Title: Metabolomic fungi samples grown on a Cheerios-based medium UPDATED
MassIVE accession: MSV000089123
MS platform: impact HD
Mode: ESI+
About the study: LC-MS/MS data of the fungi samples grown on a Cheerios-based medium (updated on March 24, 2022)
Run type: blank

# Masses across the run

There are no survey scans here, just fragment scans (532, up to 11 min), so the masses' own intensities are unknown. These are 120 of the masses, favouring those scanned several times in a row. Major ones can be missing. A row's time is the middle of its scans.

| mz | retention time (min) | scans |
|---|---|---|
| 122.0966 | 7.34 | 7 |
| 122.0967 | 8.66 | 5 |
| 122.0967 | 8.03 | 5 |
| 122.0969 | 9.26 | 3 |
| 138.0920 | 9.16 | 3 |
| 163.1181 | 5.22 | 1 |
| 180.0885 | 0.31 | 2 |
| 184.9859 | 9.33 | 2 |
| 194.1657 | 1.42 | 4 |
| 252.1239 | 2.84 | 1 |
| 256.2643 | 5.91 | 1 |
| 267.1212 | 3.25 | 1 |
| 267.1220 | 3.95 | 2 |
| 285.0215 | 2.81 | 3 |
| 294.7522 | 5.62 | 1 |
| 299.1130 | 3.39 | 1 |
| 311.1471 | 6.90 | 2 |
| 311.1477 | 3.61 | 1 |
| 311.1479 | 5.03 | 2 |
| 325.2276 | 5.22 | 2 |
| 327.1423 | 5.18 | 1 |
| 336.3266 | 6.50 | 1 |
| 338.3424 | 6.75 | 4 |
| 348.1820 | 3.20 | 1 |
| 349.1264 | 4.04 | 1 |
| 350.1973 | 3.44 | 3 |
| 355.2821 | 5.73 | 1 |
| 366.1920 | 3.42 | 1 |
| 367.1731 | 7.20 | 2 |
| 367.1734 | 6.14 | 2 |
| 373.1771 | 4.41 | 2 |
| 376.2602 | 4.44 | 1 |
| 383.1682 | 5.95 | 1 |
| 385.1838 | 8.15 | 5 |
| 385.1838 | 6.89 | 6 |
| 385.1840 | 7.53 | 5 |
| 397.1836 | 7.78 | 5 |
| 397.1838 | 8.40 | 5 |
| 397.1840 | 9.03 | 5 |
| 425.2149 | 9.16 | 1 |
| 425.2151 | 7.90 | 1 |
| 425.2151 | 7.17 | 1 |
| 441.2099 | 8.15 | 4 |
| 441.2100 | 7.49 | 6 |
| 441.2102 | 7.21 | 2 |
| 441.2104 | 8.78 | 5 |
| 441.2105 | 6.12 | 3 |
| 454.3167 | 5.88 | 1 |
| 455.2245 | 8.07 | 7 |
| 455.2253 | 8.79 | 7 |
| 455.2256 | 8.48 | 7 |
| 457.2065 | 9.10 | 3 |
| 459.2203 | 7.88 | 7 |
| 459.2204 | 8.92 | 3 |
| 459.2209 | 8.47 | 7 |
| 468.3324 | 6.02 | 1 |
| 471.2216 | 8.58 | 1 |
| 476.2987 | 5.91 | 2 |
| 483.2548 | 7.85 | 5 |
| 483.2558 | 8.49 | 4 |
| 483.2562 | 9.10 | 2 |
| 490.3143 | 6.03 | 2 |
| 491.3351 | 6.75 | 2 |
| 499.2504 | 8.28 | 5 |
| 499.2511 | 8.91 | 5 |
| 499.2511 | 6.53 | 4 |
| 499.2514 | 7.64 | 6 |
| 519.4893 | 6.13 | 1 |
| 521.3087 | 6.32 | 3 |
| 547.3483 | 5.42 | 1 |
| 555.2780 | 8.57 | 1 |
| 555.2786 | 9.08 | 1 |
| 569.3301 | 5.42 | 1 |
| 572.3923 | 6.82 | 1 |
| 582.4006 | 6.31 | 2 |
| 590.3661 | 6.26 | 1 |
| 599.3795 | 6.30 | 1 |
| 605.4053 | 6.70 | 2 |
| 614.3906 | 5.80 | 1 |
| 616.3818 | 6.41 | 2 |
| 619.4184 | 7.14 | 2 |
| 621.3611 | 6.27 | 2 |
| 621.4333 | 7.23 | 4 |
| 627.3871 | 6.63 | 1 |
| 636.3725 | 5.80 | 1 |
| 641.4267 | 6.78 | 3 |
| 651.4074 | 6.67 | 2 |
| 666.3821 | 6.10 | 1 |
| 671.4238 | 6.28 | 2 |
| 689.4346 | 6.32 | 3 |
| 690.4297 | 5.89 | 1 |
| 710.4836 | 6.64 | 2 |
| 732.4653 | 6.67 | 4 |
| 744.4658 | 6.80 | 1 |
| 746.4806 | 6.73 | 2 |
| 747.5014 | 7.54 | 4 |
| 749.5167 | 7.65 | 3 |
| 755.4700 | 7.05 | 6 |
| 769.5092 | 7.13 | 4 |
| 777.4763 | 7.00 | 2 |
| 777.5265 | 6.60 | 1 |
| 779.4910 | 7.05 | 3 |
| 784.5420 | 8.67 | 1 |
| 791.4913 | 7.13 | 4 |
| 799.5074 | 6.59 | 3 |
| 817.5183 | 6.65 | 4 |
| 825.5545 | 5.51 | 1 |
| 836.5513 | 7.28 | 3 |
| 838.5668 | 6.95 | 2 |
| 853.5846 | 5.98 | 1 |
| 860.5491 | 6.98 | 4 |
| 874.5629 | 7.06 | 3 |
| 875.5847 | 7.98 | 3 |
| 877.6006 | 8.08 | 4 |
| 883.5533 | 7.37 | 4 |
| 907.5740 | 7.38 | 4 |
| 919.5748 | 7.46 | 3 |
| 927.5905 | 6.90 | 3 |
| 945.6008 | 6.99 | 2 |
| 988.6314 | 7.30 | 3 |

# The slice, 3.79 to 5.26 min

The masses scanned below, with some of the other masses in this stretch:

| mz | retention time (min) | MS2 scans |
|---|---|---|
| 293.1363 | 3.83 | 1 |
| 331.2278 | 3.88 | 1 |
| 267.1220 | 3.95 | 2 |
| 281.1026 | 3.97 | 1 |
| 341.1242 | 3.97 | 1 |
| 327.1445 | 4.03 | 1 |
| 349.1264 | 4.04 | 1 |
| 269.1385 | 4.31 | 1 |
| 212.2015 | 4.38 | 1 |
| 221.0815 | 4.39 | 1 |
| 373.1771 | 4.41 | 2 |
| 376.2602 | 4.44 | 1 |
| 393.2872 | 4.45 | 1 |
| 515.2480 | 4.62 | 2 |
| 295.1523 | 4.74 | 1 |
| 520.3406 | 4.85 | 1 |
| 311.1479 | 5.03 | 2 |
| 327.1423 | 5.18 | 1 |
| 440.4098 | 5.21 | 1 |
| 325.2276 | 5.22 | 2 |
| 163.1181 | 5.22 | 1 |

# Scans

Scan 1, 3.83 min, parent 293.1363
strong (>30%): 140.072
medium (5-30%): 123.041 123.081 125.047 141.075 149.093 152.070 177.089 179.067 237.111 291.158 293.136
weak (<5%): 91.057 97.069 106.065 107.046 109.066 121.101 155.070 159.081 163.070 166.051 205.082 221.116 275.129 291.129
Best ion formula, uncertain: C16H21O5+. A better scan would help confirm this. Much of the strong signal is not assigned to this ion.

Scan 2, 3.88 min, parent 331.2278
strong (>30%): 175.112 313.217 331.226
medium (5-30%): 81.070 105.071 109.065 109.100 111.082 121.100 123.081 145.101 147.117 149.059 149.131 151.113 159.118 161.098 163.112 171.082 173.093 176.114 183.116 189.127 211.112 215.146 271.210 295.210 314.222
Composition C21H31O3+; not identified further. Confidence 1.00. Class: Steroids and steroid derivatives.
Peaks:
- 81.070 C6H9+
- 105.071 C8H9+
- 109.065 C7H9O+
- 109.100 C8H13+
- 121.100 C9H13+
- 145.101 C11H13+
- 147.117 C11H15+
- 149.059 C9H9O2+
- 149.131 C11H17+
- 151.113 C10H15O+
- 159.118 C12H15+
- 163.112 C11H15O+
- 175.112 C12H15O+
- 183.116 C14H15+
- 189.127 C13H17O+
- 313.217 C21H29O2+ (loss of H2O)
- 331.226 C21H31O3+ (precursor)

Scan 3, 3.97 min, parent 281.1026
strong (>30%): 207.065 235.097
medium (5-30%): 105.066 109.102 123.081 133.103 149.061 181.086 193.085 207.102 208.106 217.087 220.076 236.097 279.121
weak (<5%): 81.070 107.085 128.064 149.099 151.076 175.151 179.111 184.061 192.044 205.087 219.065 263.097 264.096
C14H17O6+; most likely C14H16O6 as [M+H]+. No structure assigned. Confidence 0.71.
Peaks:
- 81.070 C6H9+
- 107.085 C8H11+
- 109.102 C8H13+
- 151.076 C9H11O2+
- 193.085 C11H13O3+ (loss of C3H4O3)
- 207.065 C11H11O4+ (loss of C3H6O2)
- 207.102 C12H15O3+ (loss of C2H2O3)
- 219.065 C12H11O4+ (loss of C2H6O2)
- 235.097 C13H15O4+ (loss of CH2O2)

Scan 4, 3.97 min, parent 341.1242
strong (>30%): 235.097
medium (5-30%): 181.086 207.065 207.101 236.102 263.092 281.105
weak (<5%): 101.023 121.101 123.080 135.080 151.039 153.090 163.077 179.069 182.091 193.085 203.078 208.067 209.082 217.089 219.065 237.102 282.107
Ranked ion formulas (unconfirmed): C17H17N4O4+ 0.35. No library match.

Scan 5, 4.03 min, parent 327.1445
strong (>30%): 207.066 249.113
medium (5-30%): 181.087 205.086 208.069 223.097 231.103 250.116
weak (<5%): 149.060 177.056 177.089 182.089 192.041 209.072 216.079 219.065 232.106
C16H23O7+; most likely C16H22O7 as [M+H]+. No structure assigned. Confidence 0.89.
Peaks:
- 205.086 C12H13O3+
- 207.066 C11H11O4+
- 223.097 C12H15O4+
- 249.113 C14H17O4+ (loss of C2H6O3)

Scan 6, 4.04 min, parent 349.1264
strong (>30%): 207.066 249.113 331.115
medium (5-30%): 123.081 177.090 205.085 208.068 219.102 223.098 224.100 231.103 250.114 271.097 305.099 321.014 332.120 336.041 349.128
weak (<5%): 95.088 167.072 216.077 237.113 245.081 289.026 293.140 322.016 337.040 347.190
Comes out with scan 5, and the two masses fit one molecule, C16H22O7, as [M+H]+ there and [M+Na]+ here. Going by this scan only: Losses from the precursor: H2O to 331.115. Ranked ion formulas (unconfirmed): C19H19F2O4+ 0.34. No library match.

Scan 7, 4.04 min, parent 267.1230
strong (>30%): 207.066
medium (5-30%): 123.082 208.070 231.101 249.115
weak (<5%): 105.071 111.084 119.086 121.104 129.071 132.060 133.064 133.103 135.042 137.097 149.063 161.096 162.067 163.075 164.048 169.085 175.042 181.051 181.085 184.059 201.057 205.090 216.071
Best ion formula, uncertain: C14H19O5+. A better scan would help confirm this. Confidence 0.82.
Peaks:
- 137.097 C9H13O+
- 207.066 C11H11O4+ (loss of C3H8O)
- 231.101 C14H15O3+ (loss of 2 H2O)

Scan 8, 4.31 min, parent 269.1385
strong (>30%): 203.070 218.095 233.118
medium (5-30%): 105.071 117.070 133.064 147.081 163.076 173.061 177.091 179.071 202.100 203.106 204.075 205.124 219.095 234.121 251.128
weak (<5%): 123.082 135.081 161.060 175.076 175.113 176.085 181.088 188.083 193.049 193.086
Level 3: related to the [M+H]+ ion of Phomalone, CCCC(=O)c1c(OC)cc(O)c(CCO)c1O, with +CH2 (+14.0157 Da). (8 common, 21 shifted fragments) That gives C14H20O5 ([M+H]+). The link is tentative.
Peaks:
- 105.071 C8H9+
- 117.070 C9H9+
- 133.064 C9H9O+
- 147.081 C10H11O+
- 173.061 C11H9O2+
- 177.091 C11H13O2+ (loss of C3H8O3)
- 179.071 C10H11O3+ (loss of C4H10O2)
- 193.086 C11H13O3+ (loss of C3H8O2)
- 203.070 C12H11O3+
- 218.095 C13H14O3+•
- 233.118 C14H17O3+ (loss of 2 H2O)
- 251.128 C14H19O4+ (loss of H2O)

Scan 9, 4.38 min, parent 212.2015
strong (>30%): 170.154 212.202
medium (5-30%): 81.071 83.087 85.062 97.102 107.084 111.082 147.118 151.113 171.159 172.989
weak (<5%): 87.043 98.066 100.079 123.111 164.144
C13H26NO+; most likely C13H25NO as [M+H]+. No structure assigned. Confidence 0.91.
Peaks:
- 97.102 C7H13+
- 170.154 C10H20NO+ (loss of C3H6)
- 212.202 C13H26NO+ (precursor)
Structure candidates for C13H25NO [M+H]+, most likely first:
- N-Ethyl-4-menthane-3-carboxamide, CCNC(=O)C1CC(C)CCC1C(C)C: 39%
- 4,4,7,7-tetramethylazecan-2-one, CC1(C)CCCNC(=O)CC(C)(C)CC1: 7%
- other: 54%

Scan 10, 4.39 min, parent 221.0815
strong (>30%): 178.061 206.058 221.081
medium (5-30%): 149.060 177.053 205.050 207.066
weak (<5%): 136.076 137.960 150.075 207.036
Composition C12H13O4+; not identified further. Confidence 1.00. Class: Benzopyrans.
Peaks:
- 149.060 C9H9O2+ (loss of C3H4O2)
- 177.053 C10H9O3+ (loss of C2H4O)
- 178.061 C10H10O3+•
- 205.050 C11H9O4+ (loss of CH4)
- 206.058 C11H10O4+•
- 207.066 C11H11O4+ (loss of CH2)
- 221.081 C12H13O4+ (precursor)

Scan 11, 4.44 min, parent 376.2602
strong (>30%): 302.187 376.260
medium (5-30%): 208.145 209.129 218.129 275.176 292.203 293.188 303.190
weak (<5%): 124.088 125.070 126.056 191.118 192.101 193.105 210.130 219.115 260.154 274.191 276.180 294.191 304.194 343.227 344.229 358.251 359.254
[M+H]+ of C21H33N3O3, probably CC(C)(C)C(=O)Nc1cc(NC(=O)C(C)(C)C)cc(NC(=O)C(C)(C)C)c1. Confidence 0.71. Class: Benzene and substituted derivatives.
Peaks:
- 125.070 C6H9N2O+
- 126.056 C6H8NO2+
- 191.118 C11H15N2O+
- 209.129 C11H17N2O2+
- 218.129 C12H16N3O+
- 274.191 C16H24N3O+
- 275.176 C16H23N2O2+ (*c1cc(NC(=O)C(C)(C)C)cc(NC(=O)C(C)(C)C)c1)
- 358.251 C21H32N3O2+ (loss of H2O)
- 376.260 C21H34N3O3+ (precursor)
Structure candidates for C21H33N3O3 [M+H]+, most likely first:
- CC(C)(C)C(=O)Nc1cc(NC(=O)C(C)(C)C)cc(NC(=O)C(C)(C)C)c1: 71%
- other: 29%

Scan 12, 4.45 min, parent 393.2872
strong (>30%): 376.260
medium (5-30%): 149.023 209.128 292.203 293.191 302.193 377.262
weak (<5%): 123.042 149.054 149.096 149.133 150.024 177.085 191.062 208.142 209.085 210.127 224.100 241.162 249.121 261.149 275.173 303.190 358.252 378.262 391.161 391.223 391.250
Comes out with scan 11, and together they fit one molecule, C21H33N3O3, as [M+H]+ there and [M+NH4]+ here. Tentatively CC(C)(C)C(=O)Nc1cc(NC(=O)C(C)(C)C)cc(NC(=O)C(C)(C)C)c1 (C21H33N3O3, [M+NH4]+). Confidence 0.63. Class: Benzene and substituted derivatives.
Peaks:
- 149.023 C8H5O3+
- 209.128 C11H17N2O2+
- 376.260 C21H34N3O3+ (loss of NH3)
Structure candidates for C21H33N3O3 [M+NH4]+, most likely first:
- CC(C)(C)C(=O)Nc1cc(NC(=O)C(C)(C)C)cc(NC(=O)C(C)(C)C)c1: 63%
- N-[3,5-bis(2-methylbutanoylamino)phenyl]-2-methylbutanamide, CCC(C)C(=O)Nc1cc(NC(=O)C(C)CC)cc(NC(=O)C(C)CC)c1: 5%
- other: 32%

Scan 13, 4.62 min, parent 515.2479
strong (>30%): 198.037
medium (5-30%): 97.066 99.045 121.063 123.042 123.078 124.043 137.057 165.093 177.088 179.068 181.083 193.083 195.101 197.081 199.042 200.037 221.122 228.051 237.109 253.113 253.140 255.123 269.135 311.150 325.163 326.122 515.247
Best ion formula, uncertain: C21H35N6O9+. This spectrum alone may not be enough to confirm it. Confidence 0.61.
Peaks:
- 99.045 C5H7O2+
- 121.063 C6H7N3+•
- 179.068 C6H7N6O+
- 193.083 C7H9N6O+
- 253.113 C7H17N4O6+
- 311.150 C16H23O6+
- 326.122 C15H20NO7+
- 515.247 C21H35N6O9+ (precursor)

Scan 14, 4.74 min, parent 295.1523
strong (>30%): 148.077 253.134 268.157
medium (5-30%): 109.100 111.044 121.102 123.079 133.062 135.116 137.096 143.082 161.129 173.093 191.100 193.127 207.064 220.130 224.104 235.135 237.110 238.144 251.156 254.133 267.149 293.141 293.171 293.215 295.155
By mass alone: 137.096 C9H13O+, 135.116 C10H15+, 121.102 C9H13+, 111.044 C6H7O2+. No formula scored well. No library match.

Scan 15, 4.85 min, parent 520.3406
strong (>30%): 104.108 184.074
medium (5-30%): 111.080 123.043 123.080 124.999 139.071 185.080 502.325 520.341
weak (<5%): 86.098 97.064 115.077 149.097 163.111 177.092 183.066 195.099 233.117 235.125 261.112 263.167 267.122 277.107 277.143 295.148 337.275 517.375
Lipid: LPC 18:2 (C26H50NO7P, [M+H]+). Double-bond position and branching are not determined.
Peaks:
- 104.108 C5H14NO+
- 111.080 C7H11O+
- 124.999 C2H6O4P+
- 163.111 C11H15O+
- 185.080 C9H13O4+
- 277.143 C16H21O4+
- 337.275 C21H37O3+
- 502.325 C26H49NO6P+ (loss of H2O)
- 520.341 C26H51NO7P+ (precursor)

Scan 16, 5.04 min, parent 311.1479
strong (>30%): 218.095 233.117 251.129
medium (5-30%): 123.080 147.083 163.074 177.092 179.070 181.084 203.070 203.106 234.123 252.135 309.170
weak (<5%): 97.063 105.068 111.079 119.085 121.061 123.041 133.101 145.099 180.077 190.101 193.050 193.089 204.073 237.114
C16H23O6+; most likely C16H22O6 as [M+H]+. No structure assigned. Confidence 0.89.
Peaks:
- 133.101 C10H13+
- 163.074 C10H11O2+
- 179.070 C10H11O3+
- 193.050 C10H9O4+
- 203.106 C13H15O2+
- 233.117 C14H17O3+ (loss of C2H6O3)
- 251.129 C14H19O4+ (loss of C2H4O2)

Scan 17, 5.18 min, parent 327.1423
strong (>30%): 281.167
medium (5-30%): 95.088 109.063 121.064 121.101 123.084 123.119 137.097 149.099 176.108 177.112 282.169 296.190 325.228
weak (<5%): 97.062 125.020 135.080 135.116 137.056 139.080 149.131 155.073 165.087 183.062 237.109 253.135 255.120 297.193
By mass alone: 137.097 C9H13O+, 121.101 C9H13+. No formula scored well. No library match.

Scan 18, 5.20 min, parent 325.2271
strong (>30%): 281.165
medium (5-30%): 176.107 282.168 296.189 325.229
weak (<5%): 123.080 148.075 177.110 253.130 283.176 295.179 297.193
Composition C21H29N2O+; not identified further. Confidence 1.00. Class: Benzene and substituted derivatives.
Peaks:
- 148.075 C9H10NO+
- 176.107 C11H14NO+
- 281.165 C18H21N2O+ (loss of C3H8)
- 296.189 C19H24N2O+•
- 325.229 C21H29N2O+ (precursor)

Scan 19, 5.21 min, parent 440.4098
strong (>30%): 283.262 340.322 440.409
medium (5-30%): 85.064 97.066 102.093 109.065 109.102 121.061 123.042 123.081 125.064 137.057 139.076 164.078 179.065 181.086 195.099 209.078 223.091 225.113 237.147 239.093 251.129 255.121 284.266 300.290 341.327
Best ion formula, uncertain: C27H54NO3+. Confidence 0.60.
Peaks:
- 85.064 C5H9O+
- 109.065 C7H9O+
- 109.102 C8H13+
- 139.076 C8H11O2+
- 283.262 C18H35O2+
- 300.290 C18H38NO2+
- 340.322 C21H42NO2+
- 440.409 C27H54NO3+ (precursor)

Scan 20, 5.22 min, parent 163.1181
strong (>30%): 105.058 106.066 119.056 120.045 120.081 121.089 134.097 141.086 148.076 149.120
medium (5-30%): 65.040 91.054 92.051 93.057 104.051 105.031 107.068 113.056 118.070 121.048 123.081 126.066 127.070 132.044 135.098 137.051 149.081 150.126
No formula scored well. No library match.

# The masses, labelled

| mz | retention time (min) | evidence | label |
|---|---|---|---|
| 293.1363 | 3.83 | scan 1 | tentatively C16H21O5+ (the spectrum may be mixed) |
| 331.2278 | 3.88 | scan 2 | C21H31O3+ |
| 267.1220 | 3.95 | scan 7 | tentatively C14H19O5+ |
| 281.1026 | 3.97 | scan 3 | probably C14H16O6 [M+H]+ |
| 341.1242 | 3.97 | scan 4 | unassigned |
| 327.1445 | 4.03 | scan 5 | probably C16H22O7 [M+H]+ |
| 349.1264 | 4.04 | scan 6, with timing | probably [M+Na]+ of the molecule that gives 327.1445 (C16H22O7) |
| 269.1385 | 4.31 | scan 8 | probably C14H20O5 [M+H]+ |
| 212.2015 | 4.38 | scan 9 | probably C13H25NO [M+H]+ |
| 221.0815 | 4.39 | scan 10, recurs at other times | C12H13O4+ (perhaps background, or a peak's tail) |
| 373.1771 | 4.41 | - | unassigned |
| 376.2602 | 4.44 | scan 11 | likely CC(C)(C)C(=O)Nc1cc(NC(=O)C(C)(C)C)cc(NC(=O)C(C)(C)C)c1, C21H33N3O3 [M+H]+, usually a lab contaminant |
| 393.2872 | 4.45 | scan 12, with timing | probably [M+NH4]+ of the molecule that gives 376.2602 (C21H33N3O3), usually a lab contaminant |
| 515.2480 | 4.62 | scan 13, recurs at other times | tentatively C21H35N6O9+ (perhaps background, or a peak's tail) |
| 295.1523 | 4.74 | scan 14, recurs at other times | unassigned (perhaps background, or a peak's tail) |
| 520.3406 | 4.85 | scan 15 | LPC 18:2, C26H50NO7P [M+H]+ |
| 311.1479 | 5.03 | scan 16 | probably C16H22O6 [M+H]+ |
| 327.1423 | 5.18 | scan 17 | unassigned |
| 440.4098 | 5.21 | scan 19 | tentatively C27H54NO3+ |
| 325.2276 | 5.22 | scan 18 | C21H29N2O+ |
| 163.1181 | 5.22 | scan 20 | unassigned |

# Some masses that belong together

- At 4.03 min, 2 masses probably come from one molecule, C16H22O7: 327.1445 [M+H]+ and 349.1264 [M+Na]+.
- At 4.44 min, 2 masses probably come from one molecule, likely CC(C)(C)C(=O)Nc1cc(NC(=O)C(C)(C)C)cc(NC(=O)C(C)(C)C)c1 (C21H33N3O3), usually a lab contaminant: 376.2602 [M+H]+ and 393.2872 [M+NH4]+.